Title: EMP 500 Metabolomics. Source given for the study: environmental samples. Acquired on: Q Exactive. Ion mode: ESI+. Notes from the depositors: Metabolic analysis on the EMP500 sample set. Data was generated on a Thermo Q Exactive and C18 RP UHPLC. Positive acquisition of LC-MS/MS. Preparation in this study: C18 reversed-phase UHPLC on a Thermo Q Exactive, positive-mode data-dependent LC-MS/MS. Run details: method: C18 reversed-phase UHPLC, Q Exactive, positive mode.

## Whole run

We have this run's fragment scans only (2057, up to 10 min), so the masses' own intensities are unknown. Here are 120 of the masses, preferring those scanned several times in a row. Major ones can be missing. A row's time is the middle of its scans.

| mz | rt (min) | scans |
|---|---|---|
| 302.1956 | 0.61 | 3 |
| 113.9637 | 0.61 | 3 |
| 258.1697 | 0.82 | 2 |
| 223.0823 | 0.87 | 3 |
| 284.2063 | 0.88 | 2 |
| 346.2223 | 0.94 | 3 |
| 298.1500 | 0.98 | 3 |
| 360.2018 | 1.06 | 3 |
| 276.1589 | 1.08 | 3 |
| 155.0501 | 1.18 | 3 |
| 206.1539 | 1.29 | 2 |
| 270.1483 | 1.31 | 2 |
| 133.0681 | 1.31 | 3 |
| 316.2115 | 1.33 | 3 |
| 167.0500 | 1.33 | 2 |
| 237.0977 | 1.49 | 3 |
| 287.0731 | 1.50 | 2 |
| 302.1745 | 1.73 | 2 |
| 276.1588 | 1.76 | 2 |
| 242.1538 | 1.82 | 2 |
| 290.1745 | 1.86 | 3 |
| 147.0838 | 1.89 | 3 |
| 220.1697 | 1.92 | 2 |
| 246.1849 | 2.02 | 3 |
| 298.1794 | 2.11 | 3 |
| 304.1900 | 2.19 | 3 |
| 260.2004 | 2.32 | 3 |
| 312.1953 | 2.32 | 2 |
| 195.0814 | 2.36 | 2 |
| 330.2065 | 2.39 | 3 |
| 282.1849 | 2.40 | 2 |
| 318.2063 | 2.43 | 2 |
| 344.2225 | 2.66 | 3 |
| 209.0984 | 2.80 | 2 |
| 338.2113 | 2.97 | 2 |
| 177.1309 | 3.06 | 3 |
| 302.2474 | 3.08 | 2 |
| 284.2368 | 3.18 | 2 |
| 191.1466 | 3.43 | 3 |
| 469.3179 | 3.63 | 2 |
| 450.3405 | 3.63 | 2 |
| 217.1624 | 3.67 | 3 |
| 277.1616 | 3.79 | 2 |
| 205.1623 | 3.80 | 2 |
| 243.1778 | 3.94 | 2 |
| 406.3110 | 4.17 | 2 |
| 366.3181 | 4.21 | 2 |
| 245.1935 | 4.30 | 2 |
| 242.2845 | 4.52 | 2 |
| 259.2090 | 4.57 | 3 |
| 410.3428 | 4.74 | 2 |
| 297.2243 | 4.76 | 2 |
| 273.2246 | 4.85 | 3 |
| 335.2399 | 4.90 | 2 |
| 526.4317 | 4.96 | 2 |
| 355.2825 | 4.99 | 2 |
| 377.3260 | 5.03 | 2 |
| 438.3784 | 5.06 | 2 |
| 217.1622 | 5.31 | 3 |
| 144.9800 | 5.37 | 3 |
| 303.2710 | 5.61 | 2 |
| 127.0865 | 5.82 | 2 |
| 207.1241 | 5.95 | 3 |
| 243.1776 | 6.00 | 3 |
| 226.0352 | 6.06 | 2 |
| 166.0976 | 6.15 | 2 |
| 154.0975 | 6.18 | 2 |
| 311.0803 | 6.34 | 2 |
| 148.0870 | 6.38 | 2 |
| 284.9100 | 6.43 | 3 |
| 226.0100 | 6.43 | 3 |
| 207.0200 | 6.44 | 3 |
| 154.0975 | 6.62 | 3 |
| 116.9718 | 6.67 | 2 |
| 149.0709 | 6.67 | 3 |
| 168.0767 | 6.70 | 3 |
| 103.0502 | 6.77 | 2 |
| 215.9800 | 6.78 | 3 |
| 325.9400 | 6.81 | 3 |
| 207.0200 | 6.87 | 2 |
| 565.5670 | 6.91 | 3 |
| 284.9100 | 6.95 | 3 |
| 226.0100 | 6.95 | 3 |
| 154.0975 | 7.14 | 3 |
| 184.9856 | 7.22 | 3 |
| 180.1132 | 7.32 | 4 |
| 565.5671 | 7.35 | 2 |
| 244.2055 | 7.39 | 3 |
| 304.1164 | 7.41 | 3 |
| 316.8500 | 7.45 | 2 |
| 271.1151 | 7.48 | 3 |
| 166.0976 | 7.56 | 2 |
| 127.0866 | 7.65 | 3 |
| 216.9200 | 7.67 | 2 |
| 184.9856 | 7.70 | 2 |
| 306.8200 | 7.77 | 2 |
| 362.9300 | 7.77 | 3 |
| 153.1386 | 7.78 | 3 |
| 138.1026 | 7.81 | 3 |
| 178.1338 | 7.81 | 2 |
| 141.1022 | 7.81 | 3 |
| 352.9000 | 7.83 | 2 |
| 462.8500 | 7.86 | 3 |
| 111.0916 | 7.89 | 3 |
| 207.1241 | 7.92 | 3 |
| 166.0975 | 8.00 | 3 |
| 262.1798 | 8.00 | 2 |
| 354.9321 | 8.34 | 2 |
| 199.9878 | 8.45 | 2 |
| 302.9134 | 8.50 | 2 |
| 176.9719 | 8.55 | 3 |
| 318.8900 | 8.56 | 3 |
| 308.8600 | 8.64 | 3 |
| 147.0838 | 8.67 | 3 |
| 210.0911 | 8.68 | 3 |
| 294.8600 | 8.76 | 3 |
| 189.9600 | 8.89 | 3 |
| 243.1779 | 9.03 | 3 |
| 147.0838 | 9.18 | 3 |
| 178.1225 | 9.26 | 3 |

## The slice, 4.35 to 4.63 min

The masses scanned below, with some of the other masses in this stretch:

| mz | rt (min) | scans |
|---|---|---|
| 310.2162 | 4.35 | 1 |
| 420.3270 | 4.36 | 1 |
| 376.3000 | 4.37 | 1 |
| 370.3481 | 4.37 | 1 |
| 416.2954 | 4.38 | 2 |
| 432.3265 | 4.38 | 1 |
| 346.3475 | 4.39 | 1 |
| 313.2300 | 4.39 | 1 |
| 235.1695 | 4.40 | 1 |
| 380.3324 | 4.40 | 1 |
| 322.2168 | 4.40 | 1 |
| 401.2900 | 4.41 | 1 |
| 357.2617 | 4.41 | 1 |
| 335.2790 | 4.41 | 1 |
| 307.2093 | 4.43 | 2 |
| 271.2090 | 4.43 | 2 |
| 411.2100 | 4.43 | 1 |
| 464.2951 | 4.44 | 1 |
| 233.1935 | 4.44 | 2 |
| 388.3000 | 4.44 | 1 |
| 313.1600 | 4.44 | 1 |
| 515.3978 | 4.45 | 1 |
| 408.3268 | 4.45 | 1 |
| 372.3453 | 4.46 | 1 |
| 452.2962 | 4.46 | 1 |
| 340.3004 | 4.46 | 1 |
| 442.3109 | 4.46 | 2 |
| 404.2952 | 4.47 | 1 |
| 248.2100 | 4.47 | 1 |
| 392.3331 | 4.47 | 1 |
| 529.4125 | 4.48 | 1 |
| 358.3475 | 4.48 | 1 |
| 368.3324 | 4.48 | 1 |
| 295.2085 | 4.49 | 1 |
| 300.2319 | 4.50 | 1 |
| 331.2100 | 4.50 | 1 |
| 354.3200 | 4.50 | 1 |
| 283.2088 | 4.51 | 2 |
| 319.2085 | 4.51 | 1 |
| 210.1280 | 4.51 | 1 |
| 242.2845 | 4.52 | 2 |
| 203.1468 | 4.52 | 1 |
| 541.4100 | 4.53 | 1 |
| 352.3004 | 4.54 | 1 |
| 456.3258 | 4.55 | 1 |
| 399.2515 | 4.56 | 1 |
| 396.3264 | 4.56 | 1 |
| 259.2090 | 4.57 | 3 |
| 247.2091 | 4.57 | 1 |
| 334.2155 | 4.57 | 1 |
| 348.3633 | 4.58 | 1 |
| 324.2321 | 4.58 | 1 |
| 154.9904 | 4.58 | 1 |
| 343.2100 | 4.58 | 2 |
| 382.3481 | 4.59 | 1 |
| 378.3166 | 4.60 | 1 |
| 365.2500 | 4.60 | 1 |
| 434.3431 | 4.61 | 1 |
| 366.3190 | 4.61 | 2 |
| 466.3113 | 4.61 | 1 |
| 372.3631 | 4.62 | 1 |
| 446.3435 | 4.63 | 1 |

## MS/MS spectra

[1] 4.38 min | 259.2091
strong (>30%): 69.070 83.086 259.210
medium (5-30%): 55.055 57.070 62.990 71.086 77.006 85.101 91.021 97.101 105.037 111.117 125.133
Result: Best ion formula, uncertain: C15H31OS+.
Chance of each structure for C15H30OS [M+H]+:
  1-sulfinylpentadecane, CCCCCCCCCCCCCCC=S=O, p=10%
  something else, p=90%
Assigned peaks:
  55.055 C4H7+
  57.070 C4H9+
  62.990 CH3OS+
  69.070 C5H9+
  71.086 C5H11+
  77.006 C2H5OS+
  83.086 C6H11+
  85.101 C6H13+
  91.021 C3H7OS+
  97.101 C7H13+
  105.037 C4H9OS+
  111.117 C8H15+
  125.133 C9H17+
  259.210 precursor

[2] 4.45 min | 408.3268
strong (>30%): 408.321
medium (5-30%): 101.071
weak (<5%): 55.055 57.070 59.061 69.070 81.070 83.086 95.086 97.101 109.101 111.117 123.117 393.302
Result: By mass alone: 123.117 C9H15+, 111.117 C8H15+, 109.101 C8H13+, 101.071 C4H9N2O+, 97.101 C7H13+, 95.086 C7H11+, 83.086 C6H11+, 81.070 C6H9+, 69.070 C5H9+, 59.061 C2H7N2+, 57.070 C4H9+, 55.055 C4H7+. Formula: undetermined. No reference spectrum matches.

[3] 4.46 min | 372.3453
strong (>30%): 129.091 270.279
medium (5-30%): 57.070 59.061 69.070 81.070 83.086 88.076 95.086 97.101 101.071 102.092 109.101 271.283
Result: Best ion formula, uncertain: C22H46NO3+.
Assigned peaks:
  57.070 C4H9+
  69.070 C5H9+
  81.070 C6H9+
  83.086 C6H11+
  88.076 C4H10NO+
  95.086 C7H11+
  97.101 C7H13+
  102.092 C5H12NO+
  109.101 C8H13+
  129.091 C7H13O2+
  270.279 C17H36NO+

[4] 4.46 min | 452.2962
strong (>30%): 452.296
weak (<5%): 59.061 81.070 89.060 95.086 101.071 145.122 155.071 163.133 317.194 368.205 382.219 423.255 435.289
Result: By mass alone: 163.133 C8H19O3+, 101.071 C4H9N2O+, 95.086 C7H11+, 89.060 C4H9O2+, 81.070 C6H9+, 59.061 C2H7N2+. Formula: undetermined. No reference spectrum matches.

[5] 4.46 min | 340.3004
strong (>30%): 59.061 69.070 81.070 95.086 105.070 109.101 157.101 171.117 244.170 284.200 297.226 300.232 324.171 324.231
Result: By mass alone: 171.117 C13H15+, 157.101 C12H13+, 109.101 C8H13+, 105.070 C8H9+, 95.086 C7H11+, 81.070 C6H9+, 69.070 C5H9+, 59.061 C2H7N2+. Formula: undetermined. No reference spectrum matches.

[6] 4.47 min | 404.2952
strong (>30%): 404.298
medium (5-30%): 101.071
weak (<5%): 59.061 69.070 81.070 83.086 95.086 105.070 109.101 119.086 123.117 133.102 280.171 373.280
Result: By mass alone: 133.102 C10H13+, 123.117 C9H15+, 119.086 C9H11+, 109.101 C8H13+, 105.070 C8H9+, 101.071 C4H9N2O+, 95.086 C7H11+, 83.086 C6H11+, 81.070 C6H9+, 69.070 C5H9+, 59.061 C2H7N2+. Formula: undetermined. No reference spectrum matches.

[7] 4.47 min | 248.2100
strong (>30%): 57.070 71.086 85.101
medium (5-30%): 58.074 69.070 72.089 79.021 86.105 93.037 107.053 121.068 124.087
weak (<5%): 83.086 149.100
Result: By mass alone: 85.101 C6H13+, 71.086 C5H11+, 69.070 C5H9+, 57.070 C4H9+. Formula: undetermined. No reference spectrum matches.

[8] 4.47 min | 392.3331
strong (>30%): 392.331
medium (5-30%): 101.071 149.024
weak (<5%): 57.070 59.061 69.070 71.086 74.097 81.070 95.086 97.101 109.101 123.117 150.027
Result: By mass alone: 123.117 C9H15+, 109.101 C8H13+, 101.071 C4H9N2O+, 97.101 C7H13+, 95.086 C7H11+, 81.070 C6H9+, 74.097 C4H12N+, 71.086 C5H11+, 69.070 C5H9+, 59.061 C2H7N2+, 57.070 C4H9+. Formula: undetermined. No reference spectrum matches.

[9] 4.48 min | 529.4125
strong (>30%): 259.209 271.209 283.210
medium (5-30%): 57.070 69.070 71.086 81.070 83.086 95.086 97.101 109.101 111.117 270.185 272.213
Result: By mass alone: 111.117 C8H15+, 109.101 C8H13+, 97.101 C7H13+, 95.086 C7H11+, 83.086 C6H11+, 81.070 C6H9+, 71.086 C5H11+, 69.070 C5H9+, 57.070 C4H9+. Formula: undetermined. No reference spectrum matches.

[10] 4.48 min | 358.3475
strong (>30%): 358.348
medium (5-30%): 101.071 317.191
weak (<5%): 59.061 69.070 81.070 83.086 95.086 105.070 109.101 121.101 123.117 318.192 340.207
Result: By mass alone: 123.117 C9H15+, 121.101 C9H13+, 109.101 C8H13+, 105.070 C8H9+, 101.071 C4H9N2O+, 95.086 C7H11+, 83.086 C6H11+, 81.070 C6H9+, 69.070 C5H9+, 59.061 C2H7N2+. Formula: undetermined. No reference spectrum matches.

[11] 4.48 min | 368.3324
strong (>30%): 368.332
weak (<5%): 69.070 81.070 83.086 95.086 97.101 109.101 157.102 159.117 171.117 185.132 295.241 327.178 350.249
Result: Formula candidates: C26H42N+ 0.73. The first would be C26H41N as [M+H]+. Assuming C26H42N+: assigned product ions: 295.241 C22H31+, 185.132 C14H17+, 171.117 C13H15+, 159.117 C12H15+, 157.102 C12H13+, 109.101 C8H13+, 97.101 C7H13+, 95.086 C7H11+, 83.086 C6H11+, 81.070 C6H9+, 69.070 C5H9+. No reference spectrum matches.

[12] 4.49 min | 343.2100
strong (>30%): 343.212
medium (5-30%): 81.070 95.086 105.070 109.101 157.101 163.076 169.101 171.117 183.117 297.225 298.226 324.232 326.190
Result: Best ion formula, uncertain: C18H31O6+. The call may need more than this one scan.
Assigned peaks:
  81.070 C6H9+
  95.086 C7H11+
  105.070 C8H9+
  109.101 C8H13+
  157.101 C12H13+
  163.076 C10H11O2+
  169.101 C13H13+
  171.117 C13H15+
  183.117 C14H15+
  343.212 precursor

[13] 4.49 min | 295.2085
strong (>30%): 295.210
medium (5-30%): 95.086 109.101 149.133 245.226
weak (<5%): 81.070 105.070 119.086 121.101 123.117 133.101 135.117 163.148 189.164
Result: By mass alone: 163.148 C12H19+, 149.133 C11H17+, 135.117 C10H15+, 133.101 C10H13+, 123.117 C9H15+, 121.101 C9H13+, 119.086 C9H11+, 109.101 C8H13+, 105.070 C8H9+, 95.086 C7H11+, 81.070 C6H9+. Formula candidates: C18H31OS+ 0.27. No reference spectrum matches.

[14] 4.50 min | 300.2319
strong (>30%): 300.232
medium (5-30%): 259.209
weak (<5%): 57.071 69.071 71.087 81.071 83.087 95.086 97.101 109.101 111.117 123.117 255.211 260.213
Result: Best ion formula, uncertain: C20H30NO+. This ion alone may not settle the call.

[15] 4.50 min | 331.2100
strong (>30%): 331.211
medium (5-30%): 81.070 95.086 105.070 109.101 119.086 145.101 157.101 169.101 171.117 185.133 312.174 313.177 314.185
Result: Mass differences fit NH3 to 314.185. By mass alone: 171.117 C13H15+, 169.101 C13H13+, 157.101 C12H13+, 145.101 C11H13+, 119.086 C9H11+, 109.101 C8H13+, 105.070 C8H9+, 95.086 C7H11+, 81.070 C6H9+. Formula: undetermined. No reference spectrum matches.

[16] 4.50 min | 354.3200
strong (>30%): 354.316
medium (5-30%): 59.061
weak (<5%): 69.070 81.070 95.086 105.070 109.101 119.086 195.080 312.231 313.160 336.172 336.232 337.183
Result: By mass alone: 119.086 C9H11+, 109.101 C8H13+, 105.070 C8H9+, 95.086 C7H11+, 81.070 C6H9+, 69.070 C5H9+, 59.061 C2H7N2+. Formula: undetermined. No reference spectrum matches.

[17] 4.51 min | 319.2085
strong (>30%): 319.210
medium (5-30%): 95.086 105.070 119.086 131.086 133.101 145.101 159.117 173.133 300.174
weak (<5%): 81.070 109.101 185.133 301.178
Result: By mass alone: 173.133 C13H17+, 159.117 C12H15+, 145.101 C11H13+, 133.101 C10H13+, 131.086 C10H11+, 119.086 C9H11+, 109.101 C8H13+, 105.070 C8H9+, 95.086 C7H11+, 81.070 C6H9+. Formula: undetermined. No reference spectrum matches.

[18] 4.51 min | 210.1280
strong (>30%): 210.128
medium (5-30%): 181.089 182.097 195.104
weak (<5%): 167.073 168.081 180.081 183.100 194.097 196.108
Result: Ion C15H16N+, likely [M+H]+ of C15H15N; structure open. Class: Indoles and derivatives.
Assigned peaks:
  181.089 C13H11N+•
  182.097 C13H12N+ (loss of C2H4)
  195.104 C14H13N+•
  210.128 precursor

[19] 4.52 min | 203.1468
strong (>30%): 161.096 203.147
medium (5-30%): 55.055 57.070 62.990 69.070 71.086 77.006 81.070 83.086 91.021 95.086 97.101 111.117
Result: Ion C11H23OS+, likely [M+H]+ of C11H22OS; structure open.
Assigned peaks:
  55.055 C4H7+
  57.070 C4H9+
  62.990 CH3OS+
  69.070 C5H9+
  71.086 C5H11+
  77.006 C2H5OS+
  81.070 C6H9+
  83.086 C6H11+
  91.021 C3H7OS+
  95.086 C7H11+
  97.101 C7H13+
  111.117 C8H15+ (loss of C3H8OS)
  203.147 precursor

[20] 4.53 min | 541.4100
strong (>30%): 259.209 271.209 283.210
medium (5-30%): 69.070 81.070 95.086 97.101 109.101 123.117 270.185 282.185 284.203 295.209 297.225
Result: Possibly a dimer of the ion at 271.209. By mass alone: 123.117 C9H15+, 109.101 C8H13+, 97.101 C7H13+, 95.086 C7H11+, 81.070 C6H9+, 69.070 C5H9+. Formula: undetermined. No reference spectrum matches.

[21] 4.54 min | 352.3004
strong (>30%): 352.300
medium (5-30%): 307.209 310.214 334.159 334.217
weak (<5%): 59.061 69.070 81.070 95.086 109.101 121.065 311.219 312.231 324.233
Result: By mass alone: 109.101 C8H13+, 95.086 C7H11+, 81.070 C6H9+, 69.070 C5H9+, 59.061 C2H7N2+. Formula: undetermined. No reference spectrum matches.

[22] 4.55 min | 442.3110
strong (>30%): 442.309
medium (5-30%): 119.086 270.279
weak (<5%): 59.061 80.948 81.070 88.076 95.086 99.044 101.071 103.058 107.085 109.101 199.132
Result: By mass alone: 119.086 C9H11+, 109.101 C8H13+, 107.085 C8H11+, 101.071 C4H9N2O+, 95.086 C7H11+, 88.076 C4H10NO+, 81.070 C6H9+, 59.061 C2H7N2+. Formula: undetermined. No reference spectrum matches.

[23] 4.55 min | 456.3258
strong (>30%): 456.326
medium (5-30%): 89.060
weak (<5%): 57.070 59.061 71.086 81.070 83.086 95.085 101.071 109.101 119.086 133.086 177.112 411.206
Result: By mass alone: 119.086 C9H11+, 109.101 C8H13+, 101.071 C4H9N2O+, 95.085 C7H11+, 89.060 C4H9O2+, 83.086 C6H11+, 81.070 C6H9+, 71.086 C5H11+, 59.061 C2H7N2+, 57.070 C4H9+. Formula: undetermined. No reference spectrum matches.

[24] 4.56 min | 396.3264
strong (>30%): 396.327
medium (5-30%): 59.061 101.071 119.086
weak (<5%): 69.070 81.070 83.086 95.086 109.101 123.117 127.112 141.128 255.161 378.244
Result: By mass alone: 123.117 C9H15+, 119.086 C9H11+, 109.101 C8H13+, 101.071 C4H9N2O+, 95.086 C7H11+, 83.086 C6H11+, 81.070 C6H9+, 69.070 C5H9+, 59.061 C2H7N2+. Formula: undetermined. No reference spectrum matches.

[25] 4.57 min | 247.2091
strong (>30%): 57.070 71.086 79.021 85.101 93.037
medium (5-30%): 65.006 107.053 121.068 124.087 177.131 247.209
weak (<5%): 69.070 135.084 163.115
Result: Ion C14H31OS+, likely [M+H]+ of C14H30OS; structure open.
Chance of each structure for C14H30OS [M+H]+:
  1-ethylsulfinyldodecane, CCCCCCCCCCCCS(=O)CC, p=47%
  something else, p=53%
Assigned peaks:
  57.070 C4H9+
  65.006 CH5OS+
  69.070 C5H9+
  71.086 C5H11+
  79.021 C2H7OS+
  85.101 C6H13+
  93.037 C3H9OS+
  107.053 C4H11OS+
  121.068 C5H13OS+
  163.115 C8H19OS+ (loss of C6H12)
  177.131 C9H21OS+ (loss of C5H10)
  247.209 precursor

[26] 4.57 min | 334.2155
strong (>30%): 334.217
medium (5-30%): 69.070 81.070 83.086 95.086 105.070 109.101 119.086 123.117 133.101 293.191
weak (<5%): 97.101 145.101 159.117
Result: By mass alone: 159.117 C12H15+, 145.101 C11H13+, 133.101 C10H13+, 123.117 C9H15+, 119.086 C9H11+, 109.101 C8H13+, 105.070 C8H9+, 97.101 C7H13+, 95.086 C7H11+, 83.086 C6H11+, 81.070 C6H9+, 69.070 C5H9+. Formula candidates: C23H28NO+ 0.22. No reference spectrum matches.

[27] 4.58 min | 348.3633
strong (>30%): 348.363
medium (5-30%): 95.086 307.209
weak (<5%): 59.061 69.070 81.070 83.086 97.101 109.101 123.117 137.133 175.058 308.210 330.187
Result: By mass alone: 137.133 C10H17+, 123.117 C9H15+, 109.101 C8H13+, 97.101 C7H13+, 95.086 C7H11+, 83.086 C6H11+, 81.070 C6H9+, 69.070 C5H9+, 59.061 C2H7N2+. Formula: undetermined. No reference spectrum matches.

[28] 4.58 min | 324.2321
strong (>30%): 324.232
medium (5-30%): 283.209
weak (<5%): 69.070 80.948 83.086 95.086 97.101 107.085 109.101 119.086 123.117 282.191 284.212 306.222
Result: Composition C22H30NO+; not identified further.

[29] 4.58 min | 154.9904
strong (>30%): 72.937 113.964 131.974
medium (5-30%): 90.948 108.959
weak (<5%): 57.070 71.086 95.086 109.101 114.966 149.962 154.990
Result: Reads as inorganic or metal-containing ion.

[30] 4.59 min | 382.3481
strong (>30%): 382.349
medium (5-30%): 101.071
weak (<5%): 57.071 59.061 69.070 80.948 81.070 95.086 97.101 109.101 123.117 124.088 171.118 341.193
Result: By mass alone: 171.118 C13H15+, 123.117 C9H15+, 109.101 C8H13+, 101.071 C4H9N2O+, 97.101 C7H13+, 95.086 C7H11+, 81.070 C6H9+, 69.070 C5H9+, 59.061 C2H7N2+, 57.071 C4H9+. Formula: undetermined. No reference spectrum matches.

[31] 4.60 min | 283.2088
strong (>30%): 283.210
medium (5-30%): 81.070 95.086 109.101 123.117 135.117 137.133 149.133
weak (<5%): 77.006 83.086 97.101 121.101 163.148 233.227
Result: Best ion formula, uncertain: C17H31OS+.
Assigned peaks:
  77.006 C2H5OS+
  81.070 C6H9+
  83.086 C6H11+
  95.086 C7H11+
  97.101 C7H13+
  109.101 C8H13+
  121.101 C9H13+
  123.117 C9H15+
  135.117 C10H15+
  137.133 C10H17+
  149.133 C11H17+
  163.148 C12H19+
  233.227 C17H29+ (loss of H2OS)
  283.210 precursor

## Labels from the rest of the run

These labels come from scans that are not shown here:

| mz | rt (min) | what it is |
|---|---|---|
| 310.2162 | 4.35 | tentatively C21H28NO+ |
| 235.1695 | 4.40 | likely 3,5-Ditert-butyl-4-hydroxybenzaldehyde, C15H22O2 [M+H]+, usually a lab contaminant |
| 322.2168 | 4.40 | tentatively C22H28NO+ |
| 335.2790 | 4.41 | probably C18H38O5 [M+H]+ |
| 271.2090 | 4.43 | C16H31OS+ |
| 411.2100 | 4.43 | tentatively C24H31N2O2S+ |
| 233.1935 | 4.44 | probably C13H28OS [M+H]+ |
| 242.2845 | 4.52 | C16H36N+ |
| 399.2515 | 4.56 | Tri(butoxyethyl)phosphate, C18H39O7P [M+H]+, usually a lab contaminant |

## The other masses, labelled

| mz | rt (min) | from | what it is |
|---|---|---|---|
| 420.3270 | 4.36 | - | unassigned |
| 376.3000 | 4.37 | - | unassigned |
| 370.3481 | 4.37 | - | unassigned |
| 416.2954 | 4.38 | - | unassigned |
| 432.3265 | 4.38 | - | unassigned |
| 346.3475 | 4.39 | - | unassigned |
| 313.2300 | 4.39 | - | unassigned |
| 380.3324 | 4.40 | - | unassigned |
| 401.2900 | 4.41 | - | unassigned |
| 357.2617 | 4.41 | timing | probably [M+Na]+ of the molecule that gives 335.2790 (C18H38O5) |
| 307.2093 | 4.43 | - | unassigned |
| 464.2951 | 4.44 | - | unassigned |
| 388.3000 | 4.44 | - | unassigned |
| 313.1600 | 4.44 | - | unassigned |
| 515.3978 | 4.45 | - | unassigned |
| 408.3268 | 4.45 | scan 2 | unassigned |
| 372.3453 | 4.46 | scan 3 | tentatively C22H46NO3+ |
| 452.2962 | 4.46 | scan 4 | unassigned |
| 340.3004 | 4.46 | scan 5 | unassigned |
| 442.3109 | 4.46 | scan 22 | unassigned |
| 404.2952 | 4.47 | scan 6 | unassigned |
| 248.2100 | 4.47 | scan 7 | unassigned |
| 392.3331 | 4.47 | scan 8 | unassigned |
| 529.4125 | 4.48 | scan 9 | unassigned |
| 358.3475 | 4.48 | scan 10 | unassigned |
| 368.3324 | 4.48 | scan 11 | unassigned |
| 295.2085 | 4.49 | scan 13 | unassigned |
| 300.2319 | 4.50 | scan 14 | tentatively C20H30NO+ |
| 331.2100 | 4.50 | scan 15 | unassigned |
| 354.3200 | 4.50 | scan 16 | unassigned |
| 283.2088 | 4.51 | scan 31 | tentatively C17H31OS+ |
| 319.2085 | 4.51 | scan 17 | unassigned |
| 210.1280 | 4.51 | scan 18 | probably C15H15N [M+H]+ |
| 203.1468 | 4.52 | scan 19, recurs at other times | probably C11H22OS [M+H]+ (perhaps background, or a peak's tail) |
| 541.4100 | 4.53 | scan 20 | unassigned |
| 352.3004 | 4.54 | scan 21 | unassigned |
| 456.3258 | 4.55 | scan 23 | unassigned |
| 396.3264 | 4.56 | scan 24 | unassigned |
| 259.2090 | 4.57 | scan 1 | tentatively C15H31OS+ |
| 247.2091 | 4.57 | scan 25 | probably C14H30OS [M+H]+ |
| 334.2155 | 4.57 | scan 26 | unassigned |
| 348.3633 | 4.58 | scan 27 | unassigned |
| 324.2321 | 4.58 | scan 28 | probably C22H30NO+ |
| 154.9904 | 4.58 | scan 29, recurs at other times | probably an inorganic or metal-containing ion (perhaps background, or a peak's tail) |
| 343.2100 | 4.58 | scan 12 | tentatively C18H31O6+ |
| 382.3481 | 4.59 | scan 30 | unassigned |
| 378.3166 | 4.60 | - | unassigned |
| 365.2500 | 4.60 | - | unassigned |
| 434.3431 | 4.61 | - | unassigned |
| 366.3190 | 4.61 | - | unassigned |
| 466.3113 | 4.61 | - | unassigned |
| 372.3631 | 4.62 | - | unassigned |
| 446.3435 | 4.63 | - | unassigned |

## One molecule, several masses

- At 4.41 min, 2 masses probably come from one molecule, C18H38O5: 335.2790 [M+H]+ and 357.2617 [M+Na]+.